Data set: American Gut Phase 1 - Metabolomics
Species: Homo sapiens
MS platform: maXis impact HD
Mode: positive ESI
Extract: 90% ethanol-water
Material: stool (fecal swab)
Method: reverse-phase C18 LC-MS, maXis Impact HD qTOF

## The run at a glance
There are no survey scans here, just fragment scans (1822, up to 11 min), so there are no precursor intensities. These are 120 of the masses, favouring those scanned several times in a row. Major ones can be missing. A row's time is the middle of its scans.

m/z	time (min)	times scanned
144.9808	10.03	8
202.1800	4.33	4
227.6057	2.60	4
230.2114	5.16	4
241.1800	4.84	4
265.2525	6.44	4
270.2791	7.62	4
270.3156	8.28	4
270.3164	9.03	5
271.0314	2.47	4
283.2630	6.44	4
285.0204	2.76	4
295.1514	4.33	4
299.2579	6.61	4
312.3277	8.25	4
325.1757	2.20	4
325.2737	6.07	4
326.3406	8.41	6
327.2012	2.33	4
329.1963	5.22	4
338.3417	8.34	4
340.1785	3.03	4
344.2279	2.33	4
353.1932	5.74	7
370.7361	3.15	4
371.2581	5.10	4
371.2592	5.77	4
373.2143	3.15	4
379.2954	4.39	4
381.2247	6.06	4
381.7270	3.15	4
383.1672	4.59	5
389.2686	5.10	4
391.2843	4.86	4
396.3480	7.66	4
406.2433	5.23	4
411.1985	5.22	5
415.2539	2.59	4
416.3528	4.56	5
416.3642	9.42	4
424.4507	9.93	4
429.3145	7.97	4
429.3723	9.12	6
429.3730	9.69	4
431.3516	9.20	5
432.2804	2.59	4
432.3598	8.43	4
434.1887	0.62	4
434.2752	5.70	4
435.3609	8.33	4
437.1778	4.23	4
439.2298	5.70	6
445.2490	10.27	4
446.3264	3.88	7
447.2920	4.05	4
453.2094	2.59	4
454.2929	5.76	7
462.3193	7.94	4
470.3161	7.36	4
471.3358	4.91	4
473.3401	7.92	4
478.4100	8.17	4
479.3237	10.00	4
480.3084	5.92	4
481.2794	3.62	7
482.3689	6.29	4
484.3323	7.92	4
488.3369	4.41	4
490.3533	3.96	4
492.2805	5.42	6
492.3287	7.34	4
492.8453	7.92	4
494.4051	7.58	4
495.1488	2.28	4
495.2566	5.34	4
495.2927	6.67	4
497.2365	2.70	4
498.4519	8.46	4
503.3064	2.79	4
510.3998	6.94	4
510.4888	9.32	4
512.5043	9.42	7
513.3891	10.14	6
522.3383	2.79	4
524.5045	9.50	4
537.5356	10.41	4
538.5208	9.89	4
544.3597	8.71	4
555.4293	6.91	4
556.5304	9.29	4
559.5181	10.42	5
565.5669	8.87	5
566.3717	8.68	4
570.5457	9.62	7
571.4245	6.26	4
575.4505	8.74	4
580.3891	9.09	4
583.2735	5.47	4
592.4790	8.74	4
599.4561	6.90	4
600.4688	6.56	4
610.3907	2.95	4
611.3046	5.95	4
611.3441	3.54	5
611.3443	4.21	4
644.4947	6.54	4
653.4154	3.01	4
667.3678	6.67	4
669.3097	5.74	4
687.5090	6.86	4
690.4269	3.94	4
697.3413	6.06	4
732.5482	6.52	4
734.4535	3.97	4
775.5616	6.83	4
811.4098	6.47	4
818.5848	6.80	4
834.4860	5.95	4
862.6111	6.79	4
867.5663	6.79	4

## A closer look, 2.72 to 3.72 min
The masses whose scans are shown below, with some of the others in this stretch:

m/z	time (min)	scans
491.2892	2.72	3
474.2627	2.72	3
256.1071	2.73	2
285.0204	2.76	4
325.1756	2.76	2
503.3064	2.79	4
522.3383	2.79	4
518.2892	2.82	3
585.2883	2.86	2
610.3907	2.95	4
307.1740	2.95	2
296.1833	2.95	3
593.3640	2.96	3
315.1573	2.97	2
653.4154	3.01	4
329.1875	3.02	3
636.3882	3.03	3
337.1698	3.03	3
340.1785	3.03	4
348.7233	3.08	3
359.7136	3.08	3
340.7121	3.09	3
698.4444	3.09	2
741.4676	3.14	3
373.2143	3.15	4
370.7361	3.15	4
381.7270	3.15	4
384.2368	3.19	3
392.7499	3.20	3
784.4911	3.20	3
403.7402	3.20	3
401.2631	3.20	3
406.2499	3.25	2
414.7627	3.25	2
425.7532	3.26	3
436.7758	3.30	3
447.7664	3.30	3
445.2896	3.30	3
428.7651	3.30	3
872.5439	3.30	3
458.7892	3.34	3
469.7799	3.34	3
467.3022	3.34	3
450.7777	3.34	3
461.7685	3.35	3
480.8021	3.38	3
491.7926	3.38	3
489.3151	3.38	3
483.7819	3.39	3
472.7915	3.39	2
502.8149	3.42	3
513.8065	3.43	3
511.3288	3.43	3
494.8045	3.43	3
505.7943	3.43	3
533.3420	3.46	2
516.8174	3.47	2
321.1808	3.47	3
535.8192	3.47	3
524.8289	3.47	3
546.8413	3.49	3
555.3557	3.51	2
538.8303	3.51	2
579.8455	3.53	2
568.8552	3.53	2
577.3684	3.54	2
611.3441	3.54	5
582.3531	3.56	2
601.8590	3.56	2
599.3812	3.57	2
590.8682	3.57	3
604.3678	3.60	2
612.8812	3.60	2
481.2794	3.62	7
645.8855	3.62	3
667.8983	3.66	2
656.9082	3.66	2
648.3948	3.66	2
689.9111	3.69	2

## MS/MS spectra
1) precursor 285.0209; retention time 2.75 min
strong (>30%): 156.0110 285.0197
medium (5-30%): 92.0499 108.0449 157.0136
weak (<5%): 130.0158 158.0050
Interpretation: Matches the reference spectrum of Sulfachloropyridazine. Formula C10H9ClN4O2S, ion [M+H]+, structure Nc1ccc(S(=O)(=O)Nc2ccc(Cl)nn2)cc1. Could also be Sulfaclozine (Nc1ccc(S(=O)(=O)Nc2cncc(Cl)n2)cc1).
Peak formulas, by exact mass:
- 285.0197: precursor
- 156.0110: C6H6NO2S+
- 130.0158: C4H5ClN3+
- 108.0449: C6H6NO+
- 92.0499: C6H6N+

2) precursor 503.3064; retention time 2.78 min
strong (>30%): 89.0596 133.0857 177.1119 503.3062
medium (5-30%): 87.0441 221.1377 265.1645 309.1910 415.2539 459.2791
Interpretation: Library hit: undecaethylene glycol; C22H46O12; [M+H]+; OCCOCCOCCOCCOCCOCCOCCOCCOCCOCCOCCO. A positional isomer or stereoisomer could give the same spectrum. Compound class: Organic oxygen compounds / Organooxygen compounds.
Peak formulas, by exact mass:
- 503.3062: precursor
- 265.1645: C12H25O6+
- 221.1377: C10H21O5+
- 177.1119: C8H17O4+
- 133.0857: C6H13O3+
- 89.0596: C4H9O2+
- 87.0441: C4H7O2+

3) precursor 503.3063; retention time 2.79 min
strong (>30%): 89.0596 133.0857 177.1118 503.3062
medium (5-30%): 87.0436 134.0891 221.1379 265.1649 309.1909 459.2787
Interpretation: [M+H]+, C22H46O12, C(COCCOCCOCCOCCO)OCCOCCOCCOCCOCCOCCO, undecaethylene glycol [level 2]. Compound class: Organic oxygen compounds > Organooxygen compounds.
Peak formulas, by exact mass:
- 503.3062: precursor
- 265.1649: C12H25O6+
- 221.1379: C10H21O5+
- 177.1118: C8H17O4+
- 133.0857: C6H13O3+
- 89.0596: C4H9O2+
- 87.0436: C4H7O2+

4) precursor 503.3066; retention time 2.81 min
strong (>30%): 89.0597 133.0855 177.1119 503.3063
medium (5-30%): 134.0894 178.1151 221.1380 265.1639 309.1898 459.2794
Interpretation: Level 2: undecaethylene glycol | C22H46O12 | [M+H]+ | OCCOCCOCCOCCOCCOCCOCCOCCOCCOCCOCCO Regioisomers cannot be ruled out by MS2.
Peak formulas, by exact mass:
- 503.3063: precursor
- 265.1639: C12H25O6+
- 221.1380: C10H21O5+
- 177.1119: C8H17O4+
- 133.0855: C6H13O3+
- 89.0597: C4H9O2+

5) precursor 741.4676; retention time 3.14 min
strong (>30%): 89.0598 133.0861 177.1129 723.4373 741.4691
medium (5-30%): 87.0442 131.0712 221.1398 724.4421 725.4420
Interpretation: Best formula C37H70N2O9S as [M+Na]+; not identified further.
Peak formulas, by exact mass:
- 741.4691: precursor
- 87.0442: C4H7O2+

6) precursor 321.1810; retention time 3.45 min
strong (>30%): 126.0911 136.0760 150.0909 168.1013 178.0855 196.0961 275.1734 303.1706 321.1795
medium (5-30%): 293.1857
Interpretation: C17H25N2O4+; most likely C17H24N2O4 as [M+H]+. No structure assigned. Confidence 0.91.
Peak formulas, by exact mass:
- 321.1795: precursor
- 303.1706: C17H23N2O3+ (loss of H2O)
- 293.1857: C16H25N2O3+ (loss of CO)
- 275.1734: C16H23N2O2+ (loss of CH2O2)
- 196.0961: C10H14NO3+
- 178.0855: C10H12NO2+
- 168.1013: C9H14NO2+
- 150.0909: C9H12NO+
- 136.0760: C8H10NO+
- 126.0911: C7H12NO+

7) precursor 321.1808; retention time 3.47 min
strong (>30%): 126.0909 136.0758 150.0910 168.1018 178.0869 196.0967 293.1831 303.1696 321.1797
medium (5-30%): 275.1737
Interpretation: C17H25N2O4+; most likely C17H24N2O4 as [M+H]+. No structure assigned. Confidence 0.91.
Peak formulas, by exact mass:
- 321.1797: precursor
- 303.1696: C17H23N2O3+ (loss of H2O)
- 275.1737: C16H23N2O2+ (loss of CH2O2)
- 196.0967: C10H14NO3+
- 178.0869: C10H12NO2+
- 168.1018: C9H14NO2+
- 150.0910: C9H12NO+
- 136.0758: C8H10NO+
- 126.0909: C7H12NO+

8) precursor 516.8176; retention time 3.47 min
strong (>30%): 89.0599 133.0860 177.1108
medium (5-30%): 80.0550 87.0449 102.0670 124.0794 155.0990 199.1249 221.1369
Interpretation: By mass alone: 133.0860 C6H13O3+, 89.0599 C4H9O2+, 87.0449 C4H7O2+. Possible markers: 133.0860 (polyethylene glycol unit), 89.0599 (polyethylene glycol unit).

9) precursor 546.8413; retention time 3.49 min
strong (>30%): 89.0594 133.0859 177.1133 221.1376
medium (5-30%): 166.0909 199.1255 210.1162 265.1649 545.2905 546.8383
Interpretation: By mass alone: 133.0859 C6H13O3+, 89.0594 C4H9O2+. Possible markers: 133.0859 (polyethylene glycol unit), 89.0594 (polyethylene glycol unit).

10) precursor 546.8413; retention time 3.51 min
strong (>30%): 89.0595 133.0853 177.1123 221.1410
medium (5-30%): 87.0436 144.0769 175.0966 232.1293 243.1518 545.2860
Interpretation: By mass alone: 89.0595 C4H9O2+, 87.0436 C4H7O2+. Possible markers: 89.0595 (polyethylene glycol unit).

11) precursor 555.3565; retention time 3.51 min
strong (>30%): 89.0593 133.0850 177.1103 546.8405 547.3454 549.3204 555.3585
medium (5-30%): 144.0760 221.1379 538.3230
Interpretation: Ion formula probably C30H51O9+. This scan alone may not settle the call. Much of the strong signal is not assigned to this ion.

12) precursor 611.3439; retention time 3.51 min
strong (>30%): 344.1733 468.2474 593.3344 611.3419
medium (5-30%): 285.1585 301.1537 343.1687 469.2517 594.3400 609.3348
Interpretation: C33H47N4O7+; most likely C33H46N4O7 as [M+H]+. No structure assigned. Confidence 0.95.
Possible structures for C33H46N4O7 [M+H]+ (probability):
- CCC1C(C=C2NC(Cc3[nH]c(CC4NC(=O)C(C(C)O)=C4C)c(C)c3CCC(=O)O)=C(CCC(=O)O)C2C)NC(=O)C1C, p=0.06
- CC=C1C(O)NC(Cc2[nH]c(C=c3[nH]c(=C(O)C4NC(=O)C(C)C4CC)c(C)c3CCC(=O)O)c(CCC(=O)O)c2C)C1C, p=0.06
- none of these, p=0.88
Peak formulas, by exact mass:
- 593.3344: C33H45N4O6+ (loss of H2O)
- 468.2474: C26H34N3O5+
- 344.1733: C22H22N3O+
- 343.1687: C24H23O2+
- 301.1537: C17H21N2O3+
- 285.1585: C17H21N2O2+

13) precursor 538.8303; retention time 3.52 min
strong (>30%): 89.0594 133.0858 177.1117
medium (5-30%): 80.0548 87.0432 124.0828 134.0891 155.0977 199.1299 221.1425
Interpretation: By mass alone: 89.0594 C4H9O2+, 87.0432 C4H7O2+. Possible markers: 89.0594 (polyethylene glycol unit).

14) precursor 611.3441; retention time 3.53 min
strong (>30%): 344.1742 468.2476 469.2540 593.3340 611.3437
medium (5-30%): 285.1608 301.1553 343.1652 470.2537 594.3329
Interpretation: C33H47N4O7+; most likely C33H46N4O7 as [M+H]+. No structure assigned. Confidence 0.96.
Possible structures for C33H46N4O7 [M+H]+ (probability):
- CCC1C(C=C2NC(Cc3[nH]c(CC4NC(=O)C(C(C)O)=C4C)c(C)c3CCC(=O)O)=C(CCC(=O)O)C2C)NC(=O)C1C, p=0.06
- CC=C1C(O)NC(Cc2[nH]c(C=c3[nH]c(=C(O)C4NC(=O)C(C)C4CC)c(C)c3CCC(=O)O)c(CCC(=O)O)c2C)C1C, p=0.06
- none of these, p=0.88
Peak formulas, by exact mass:
- 611.3437: precursor
- 593.3340: C33H45N4O6+ (loss of H2O)
- 469.2540: C26H35N3O5+•
- 468.2476: C26H34N3O5+
- 344.1742: C22H22N3O+
- 343.1652: C19H23N2O4+
- 301.1553: C17H21N2O3+
- 285.1608: C17H21N2O2+

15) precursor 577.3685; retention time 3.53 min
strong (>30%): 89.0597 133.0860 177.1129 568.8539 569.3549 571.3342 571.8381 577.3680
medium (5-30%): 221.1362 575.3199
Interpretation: By mass alone: 133.0860 C6H13O3+, 89.0597 C4H9O2+. Possible markers: 133.0860 (polyethylene glycol unit), 89.0597 (polyethylene glycol unit).

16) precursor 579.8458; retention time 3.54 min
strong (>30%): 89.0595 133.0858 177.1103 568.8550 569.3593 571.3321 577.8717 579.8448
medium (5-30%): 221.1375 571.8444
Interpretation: By mass alone: 133.0858 C6H13O3+, 89.0595 C4H9O2+. Possible markers: 133.0858 (polyethylene glycol unit), 89.0595 (polyethylene glycol unit).

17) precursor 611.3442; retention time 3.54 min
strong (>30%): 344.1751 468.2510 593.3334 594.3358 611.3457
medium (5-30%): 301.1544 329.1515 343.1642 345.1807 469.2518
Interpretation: C33H47N4O7+; most likely C33H46N4O7 as [M+H]+. No structure assigned. Confidence 0.96. Class: Tetrapyrroles and derivatives.
Possible structures for C33H46N4O7 [M+H]+ (probability):
- CCC1C(C=C2NC(Cc3[nH]c(CC4NC(=O)C(C(C)O)=C4C)c(C)c3CCC(=O)O)=C(CCC(=O)O)C2C)NC(=O)C1C, p=0.06
- CC=C1C(O)NC(Cc2[nH]c(C=c3[nH]c(=C(O)C4NC(=O)C(C)C4CC)c(C)c3CCC(=O)O)c(CCC(=O)O)c2C)C1C, p=0.06
- none of these, p=0.88
Peak formulas, by exact mass:
- 593.3334: C33H45N4O6+ (loss of H2O)
- 344.1751: C22H22N3O+
- 343.1642: C19H23N2O4+
- 301.1544: C17H21N2O3+

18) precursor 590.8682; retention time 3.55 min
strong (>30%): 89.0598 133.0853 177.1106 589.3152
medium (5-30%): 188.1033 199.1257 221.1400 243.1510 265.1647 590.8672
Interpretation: By mass alone: 89.0598 C4H9O2+. Possible markers: 89.0598 (polyethylene glycol unit).

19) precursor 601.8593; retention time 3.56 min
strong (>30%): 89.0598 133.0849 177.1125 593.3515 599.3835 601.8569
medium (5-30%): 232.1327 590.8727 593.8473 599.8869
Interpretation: By mass alone: 89.0598 C4H9O2+. Possible markers: 89.0598 (polyethylene glycol unit).

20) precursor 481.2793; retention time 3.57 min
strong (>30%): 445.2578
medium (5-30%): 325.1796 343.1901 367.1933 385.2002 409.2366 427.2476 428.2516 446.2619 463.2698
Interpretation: Ion formula probably C26H41O8+. Confidence 0.64.
Peak formulas, by exact mass:
- 463.2698: C26H39O7+ (loss of H2O)
- 445.2578: C26H37O6+ (loss of 2 H2O)
- 427.2476: C26H35O5+ (loss of 3 H2O)
- 409.2366: C26H33O4+
- 385.2002: C23H29O5+

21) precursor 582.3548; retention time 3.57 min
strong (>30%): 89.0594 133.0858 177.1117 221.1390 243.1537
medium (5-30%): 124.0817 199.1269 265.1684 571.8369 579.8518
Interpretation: By mass alone: 133.0858 C6H13O3+, 89.0594 C4H9O2+. Possible markers: 133.0858 (polyethylene glycol unit), 89.0594 (polyethylene glycol unit).

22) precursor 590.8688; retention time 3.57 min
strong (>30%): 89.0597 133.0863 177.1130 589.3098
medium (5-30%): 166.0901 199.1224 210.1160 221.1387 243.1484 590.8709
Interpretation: By mass alone: 133.0863 C6H13O3+, 89.0597 C4H9O2+. Possible markers: 133.0863 (polyethylene glycol unit), 89.0597 (polyethylene glycol unit).

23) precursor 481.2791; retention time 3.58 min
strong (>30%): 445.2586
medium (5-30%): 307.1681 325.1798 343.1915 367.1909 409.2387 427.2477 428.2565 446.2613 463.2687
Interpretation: Ion formula probably C26H41O8+. Confidence 0.64.
Peak formulas, by exact mass:
- 463.2687: C26H39O7+ (loss of H2O)
- 445.2586: C26H37O6+ (loss of 2 H2O)
- 427.2477: C26H35O5+ (loss of 3 H2O)
- 409.2387: C26H33O4+
- 367.1909: C23H27O4+

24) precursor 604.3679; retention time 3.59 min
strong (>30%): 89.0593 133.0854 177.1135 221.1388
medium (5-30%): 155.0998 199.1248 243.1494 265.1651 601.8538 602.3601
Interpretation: Ion formula probably C30H54NO11+. This scan alone may not settle the call. Confidence 0.85.
Peak formulas, by exact mass:
- 265.1651: C12H25O6+
- 221.1388: C10H21O5+
- 177.1135: C11H15NO+•
- 133.0854: C6H13O3+
- 89.0593: C4H9O2+

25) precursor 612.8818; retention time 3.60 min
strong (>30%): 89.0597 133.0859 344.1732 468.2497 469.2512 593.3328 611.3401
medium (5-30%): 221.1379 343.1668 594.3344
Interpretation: By mass alone: 133.0859 C6H13O3+, 89.0597 C4H9O2+. Possible markers: 133.0859 (polyethylene glycol unit), 89.0597 (polyethylene glycol unit).

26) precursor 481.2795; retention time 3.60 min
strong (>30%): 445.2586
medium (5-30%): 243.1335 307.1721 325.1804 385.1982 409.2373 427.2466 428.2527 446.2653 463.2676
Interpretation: Ion formula probably C26H41O8+. Another ion of the same compound would help confirm this. Confidence 0.67.
Peak formulas, by exact mass:
- 463.2676: C26H39O7+ (loss of H2O)
- 446.2653: C26H38O6+•
- 445.2586: C26H37O6+ (loss of 2 H2O)
- 427.2466: C26H35O5+ (loss of 3 H2O)
- 409.2373: C26H33O4+
- 385.1982: C23H29O5+

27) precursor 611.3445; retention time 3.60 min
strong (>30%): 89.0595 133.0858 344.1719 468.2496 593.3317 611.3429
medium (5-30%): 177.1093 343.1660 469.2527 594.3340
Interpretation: C33H47N4O7+; most likely C33H46N4O7 as [M+H]+. No structure assigned. Confidence 0.92. Class: Tetrapyrroles and derivatives.
Peak formulas, by exact mass:
- 593.3317: C33H45N4O6+ (loss of H2O)
- 344.1719: C19H24N2O4+•
- 343.1660: C19H23N2O4+

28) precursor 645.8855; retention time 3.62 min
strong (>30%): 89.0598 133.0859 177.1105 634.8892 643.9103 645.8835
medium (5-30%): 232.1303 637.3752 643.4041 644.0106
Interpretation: By mass alone: 133.0859 C6H13O3+, 89.0598 C4H9O2+. Possible markers: 133.0859 (polyethylene glycol unit), 89.0598 (polyethylene glycol unit).

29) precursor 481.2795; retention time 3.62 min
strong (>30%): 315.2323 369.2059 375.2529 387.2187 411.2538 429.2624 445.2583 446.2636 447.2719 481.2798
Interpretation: C26H41O8+; most likely C26H40O8 as [M+H]+. No structure assigned. Confidence 0.78.
Peak formulas, by exact mass:
- 481.2798: precursor
- 445.2583: C26H37O6+ (loss of 2 H2O)
- 375.2529: C23H35O4+
- 369.2059: C23H29O4+
- 315.2323: C21H31O2+

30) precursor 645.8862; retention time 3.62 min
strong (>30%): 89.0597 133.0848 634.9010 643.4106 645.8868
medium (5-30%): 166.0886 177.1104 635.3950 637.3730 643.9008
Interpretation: By mass alone: 89.0597 C4H9O2+. Possible markers: 89.0597 (polyethylene glycol unit).

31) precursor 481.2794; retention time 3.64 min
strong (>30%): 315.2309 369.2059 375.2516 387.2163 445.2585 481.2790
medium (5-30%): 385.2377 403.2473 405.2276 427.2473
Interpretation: C26H41O8+; most likely C26H40O8 as [M+H]+. No structure assigned. Confidence 0.80.
Peak formulas, by exact mass:
- 481.2790: precursor
- 445.2585: C26H37O6+ (loss of 2 H2O)
- 427.2473: C26H35O5+ (loss of 3 H2O)
- 405.2276: C23H33O6+ (loss of C3H8O2)
- 403.2473: C24H35O5+ (loss of C2H6O3)
- 387.2163: C23H31O5+
- 385.2377: C24H33O4+
- 375.2516: C23H35O4+
- 369.2059: C23H29O4+
- 315.2309: C21H31O2+

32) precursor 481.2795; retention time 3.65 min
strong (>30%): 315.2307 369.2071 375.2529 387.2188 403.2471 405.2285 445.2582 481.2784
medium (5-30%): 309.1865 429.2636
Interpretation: C26H41O8+; most likely C26H40O8 as [M+H]+. No structure assigned. Confidence 0.79.
Peak formulas, by exact mass:
- 481.2784: precursor
- 445.2582: C26H37O6+ (loss of 2 H2O)
- 405.2285: C23H33O6+ (loss of C3H8O2)
- 403.2471: C24H35O5+ (loss of C2H6O3)
- 375.2529: C23H35O4+
- 369.2071: C23H29O4+
- 315.2307: C21H31O2+

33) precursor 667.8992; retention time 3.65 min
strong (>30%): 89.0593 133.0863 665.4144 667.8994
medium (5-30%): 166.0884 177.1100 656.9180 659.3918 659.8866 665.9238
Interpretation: By mass alone: 133.0863 C6H13O3+, 89.0593 C4H9O2+. Possible markers: 133.0863 (polyethylene glycol unit), 89.0593 (polyethylene glycol unit).

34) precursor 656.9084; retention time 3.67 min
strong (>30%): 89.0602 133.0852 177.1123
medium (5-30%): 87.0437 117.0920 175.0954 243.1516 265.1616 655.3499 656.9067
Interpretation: By mass alone: 89.0602 C4H9O2+, 87.0437 C4H7O2+. Possible markers: 89.0602 (polyethylene glycol unit).

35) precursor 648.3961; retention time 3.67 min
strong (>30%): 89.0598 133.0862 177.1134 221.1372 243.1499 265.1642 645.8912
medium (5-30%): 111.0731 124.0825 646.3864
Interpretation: Ion formula probably C32H58NO12+. Confidence 0.61.
Peak formulas, by exact mass:
- 265.1642: C12H25O6+
- 221.1372: C10H21O5+
- 177.1134: C11H15NO+•
- 133.0862: C6H13O3+
- 89.0598: C4H9O2+

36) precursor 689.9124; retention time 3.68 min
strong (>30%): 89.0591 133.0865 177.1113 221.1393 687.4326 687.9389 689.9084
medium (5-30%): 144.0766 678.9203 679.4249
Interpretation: By mass alone: 133.0865 C6H13O3+, 89.0591 C4H9O2+. Possible markers: 133.0865 (polyethylene glycol unit), 89.0591 (polyethylene glycol unit).

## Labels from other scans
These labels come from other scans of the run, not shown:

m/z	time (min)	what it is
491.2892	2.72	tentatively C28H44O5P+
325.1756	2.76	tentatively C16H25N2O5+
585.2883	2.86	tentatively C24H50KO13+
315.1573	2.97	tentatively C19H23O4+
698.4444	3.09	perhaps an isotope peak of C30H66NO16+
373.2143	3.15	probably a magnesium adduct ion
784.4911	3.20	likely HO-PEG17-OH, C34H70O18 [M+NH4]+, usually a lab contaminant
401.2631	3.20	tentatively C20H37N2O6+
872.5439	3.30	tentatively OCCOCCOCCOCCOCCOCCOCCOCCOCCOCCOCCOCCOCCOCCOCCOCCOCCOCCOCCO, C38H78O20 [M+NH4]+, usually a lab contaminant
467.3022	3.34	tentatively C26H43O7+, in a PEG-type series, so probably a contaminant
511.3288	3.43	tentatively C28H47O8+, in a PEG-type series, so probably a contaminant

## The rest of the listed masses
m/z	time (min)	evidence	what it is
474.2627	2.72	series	probably a PEG-type polymer or detergent, one of a series with steps of C2H4O
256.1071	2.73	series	probably a PEG-type polymer or detergent, one of a series with steps of C2H4O
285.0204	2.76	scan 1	putatively Sulfachloropyridazine or an isomer, C10H9ClN4O2S [M+H]+, often an added standard
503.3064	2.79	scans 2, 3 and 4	putatively undecaethylene glycol, C22H46O12 [M+H]+, usually a lab contaminant
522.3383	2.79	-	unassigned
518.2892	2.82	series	probably a PEG-type polymer or detergent, one of a series with steps of C2H4O
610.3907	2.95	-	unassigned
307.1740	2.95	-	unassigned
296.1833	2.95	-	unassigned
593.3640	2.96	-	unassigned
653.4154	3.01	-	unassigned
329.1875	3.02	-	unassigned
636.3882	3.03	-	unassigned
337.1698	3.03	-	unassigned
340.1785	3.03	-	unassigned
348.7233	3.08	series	probably a PEG-type polymer or detergent, one of a series with steps of C2H4O
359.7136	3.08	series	probably a PEG-type polymer or detergent, one of a series with steps of C2H4O
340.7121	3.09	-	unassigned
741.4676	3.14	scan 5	probably C37H70N2O9S [M+Na]+
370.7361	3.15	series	probably a PEG-type polymer or detergent, one of a series with steps of C2H4O
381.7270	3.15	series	probably a PEG-type polymer or detergent, one of a series with steps of C2H4O
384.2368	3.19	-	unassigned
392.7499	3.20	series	probably a PEG-type polymer or detergent, one of a series with steps of C2H4O
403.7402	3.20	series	probably a PEG-type polymer or detergent, one of a series with steps of C2H4O
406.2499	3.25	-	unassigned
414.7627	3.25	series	probably a PEG-type polymer or detergent, one of a series with steps of C2H4O
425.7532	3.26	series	probably a PEG-type polymer or detergent, one of a series with steps of C2H4O
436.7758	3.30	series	probably a PEG-type polymer or detergent, one of a series with steps of C2H4O
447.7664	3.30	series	probably a PEG-type polymer or detergent, one of a series with steps of C2H4O
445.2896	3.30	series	probably a PEG-type polymer or detergent, one of a series with steps of C2H4O
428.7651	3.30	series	probably a PEG-type polymer or detergent, one of a series with steps of C2H4O
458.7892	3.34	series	probably a PEG-type polymer or detergent, one of a series with steps of C2H4O
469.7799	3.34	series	probably a PEG-type polymer or detergent, one of a series with steps of C2H4O
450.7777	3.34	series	probably a PEG-type polymer or detergent, one of a series with steps of C2H4O
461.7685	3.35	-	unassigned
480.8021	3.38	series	probably a PEG-type polymer or detergent, one of a series with steps of C2H4O
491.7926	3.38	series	probably a PEG-type polymer or detergent, one of a series with steps of C2H4O
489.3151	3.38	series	probably a PEG-type polymer or detergent, one of a series with steps of C2H4O
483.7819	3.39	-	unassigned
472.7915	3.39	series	probably a PEG-type polymer or detergent, one of a series with steps of C2H4O
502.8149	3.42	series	probably a PEG-type polymer or detergent, one of a series with steps of C2H4O
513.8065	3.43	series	probably a PEG-type polymer or detergent, one of a series with steps of C2H4O
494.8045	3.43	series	probably a PEG-type polymer or detergent, one of a series with steps of C2H4O
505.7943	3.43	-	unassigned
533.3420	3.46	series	probably a PEG-type polymer or detergent, one of a series with steps of C2H4O
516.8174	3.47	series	probably a PEG-type polymer or detergent, one of a series with steps of C2H4O
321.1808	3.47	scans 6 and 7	probably C17H24N2O4 [M+H]+
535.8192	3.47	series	probably a PEG-type polymer or detergent, one of a series with steps of C2H4O
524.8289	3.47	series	probably a PEG-type polymer or detergent, one of a series with steps of C2H4O
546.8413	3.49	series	probably a PEG-type polymer or detergent, one of a series with steps of C2H4O
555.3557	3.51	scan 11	tentatively C30H51O9+ (the spectrum may be mixed), in a PEG-type series, so probably a contaminant
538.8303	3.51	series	probably a PEG-type polymer or detergent, one of a series with steps of C2H4O
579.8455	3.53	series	probably a PEG-type polymer or detergent, one of a series with steps of C2H4O
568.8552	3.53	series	probably a PEG-type polymer or detergent, one of a series with steps of C2H4O
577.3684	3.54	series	probably a PEG-type polymer or detergent, one of a series with steps of C2H4O
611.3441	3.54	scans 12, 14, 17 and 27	probably C33H46N4O7 [M+H]+
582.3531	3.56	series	probably a PEG-type polymer or detergent, one of a series with steps of C2H4O
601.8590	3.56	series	probably a PEG-type polymer or detergent, one of a series with steps of C2H4O
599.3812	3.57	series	probably a PEG-type polymer or detergent, one of a series with steps of C2H4O
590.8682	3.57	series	probably a PEG-type polymer or detergent, one of a series with steps of C2H4O
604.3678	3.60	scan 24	tentatively C30H54NO11+, in a PEG-type series, so probably a contaminant
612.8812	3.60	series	probably a PEG-type polymer or detergent, one of a series with steps of C2H4O
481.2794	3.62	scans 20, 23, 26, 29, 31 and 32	probably C26H40O8 [M+H]+
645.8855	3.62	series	probably a PEG-type polymer or detergent, one of a series with steps of C2H4O
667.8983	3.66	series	probably a PEG-type polymer or detergent, one of a series with steps of C2H4O
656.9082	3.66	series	probably a PEG-type polymer or detergent, one of a series with steps of C2H4O
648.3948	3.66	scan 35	tentatively C32H58NO12+, in a PEG-type series, so probably a contaminant
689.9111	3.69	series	probably a PEG-type polymer or detergent, one of a series with steps of C2H4O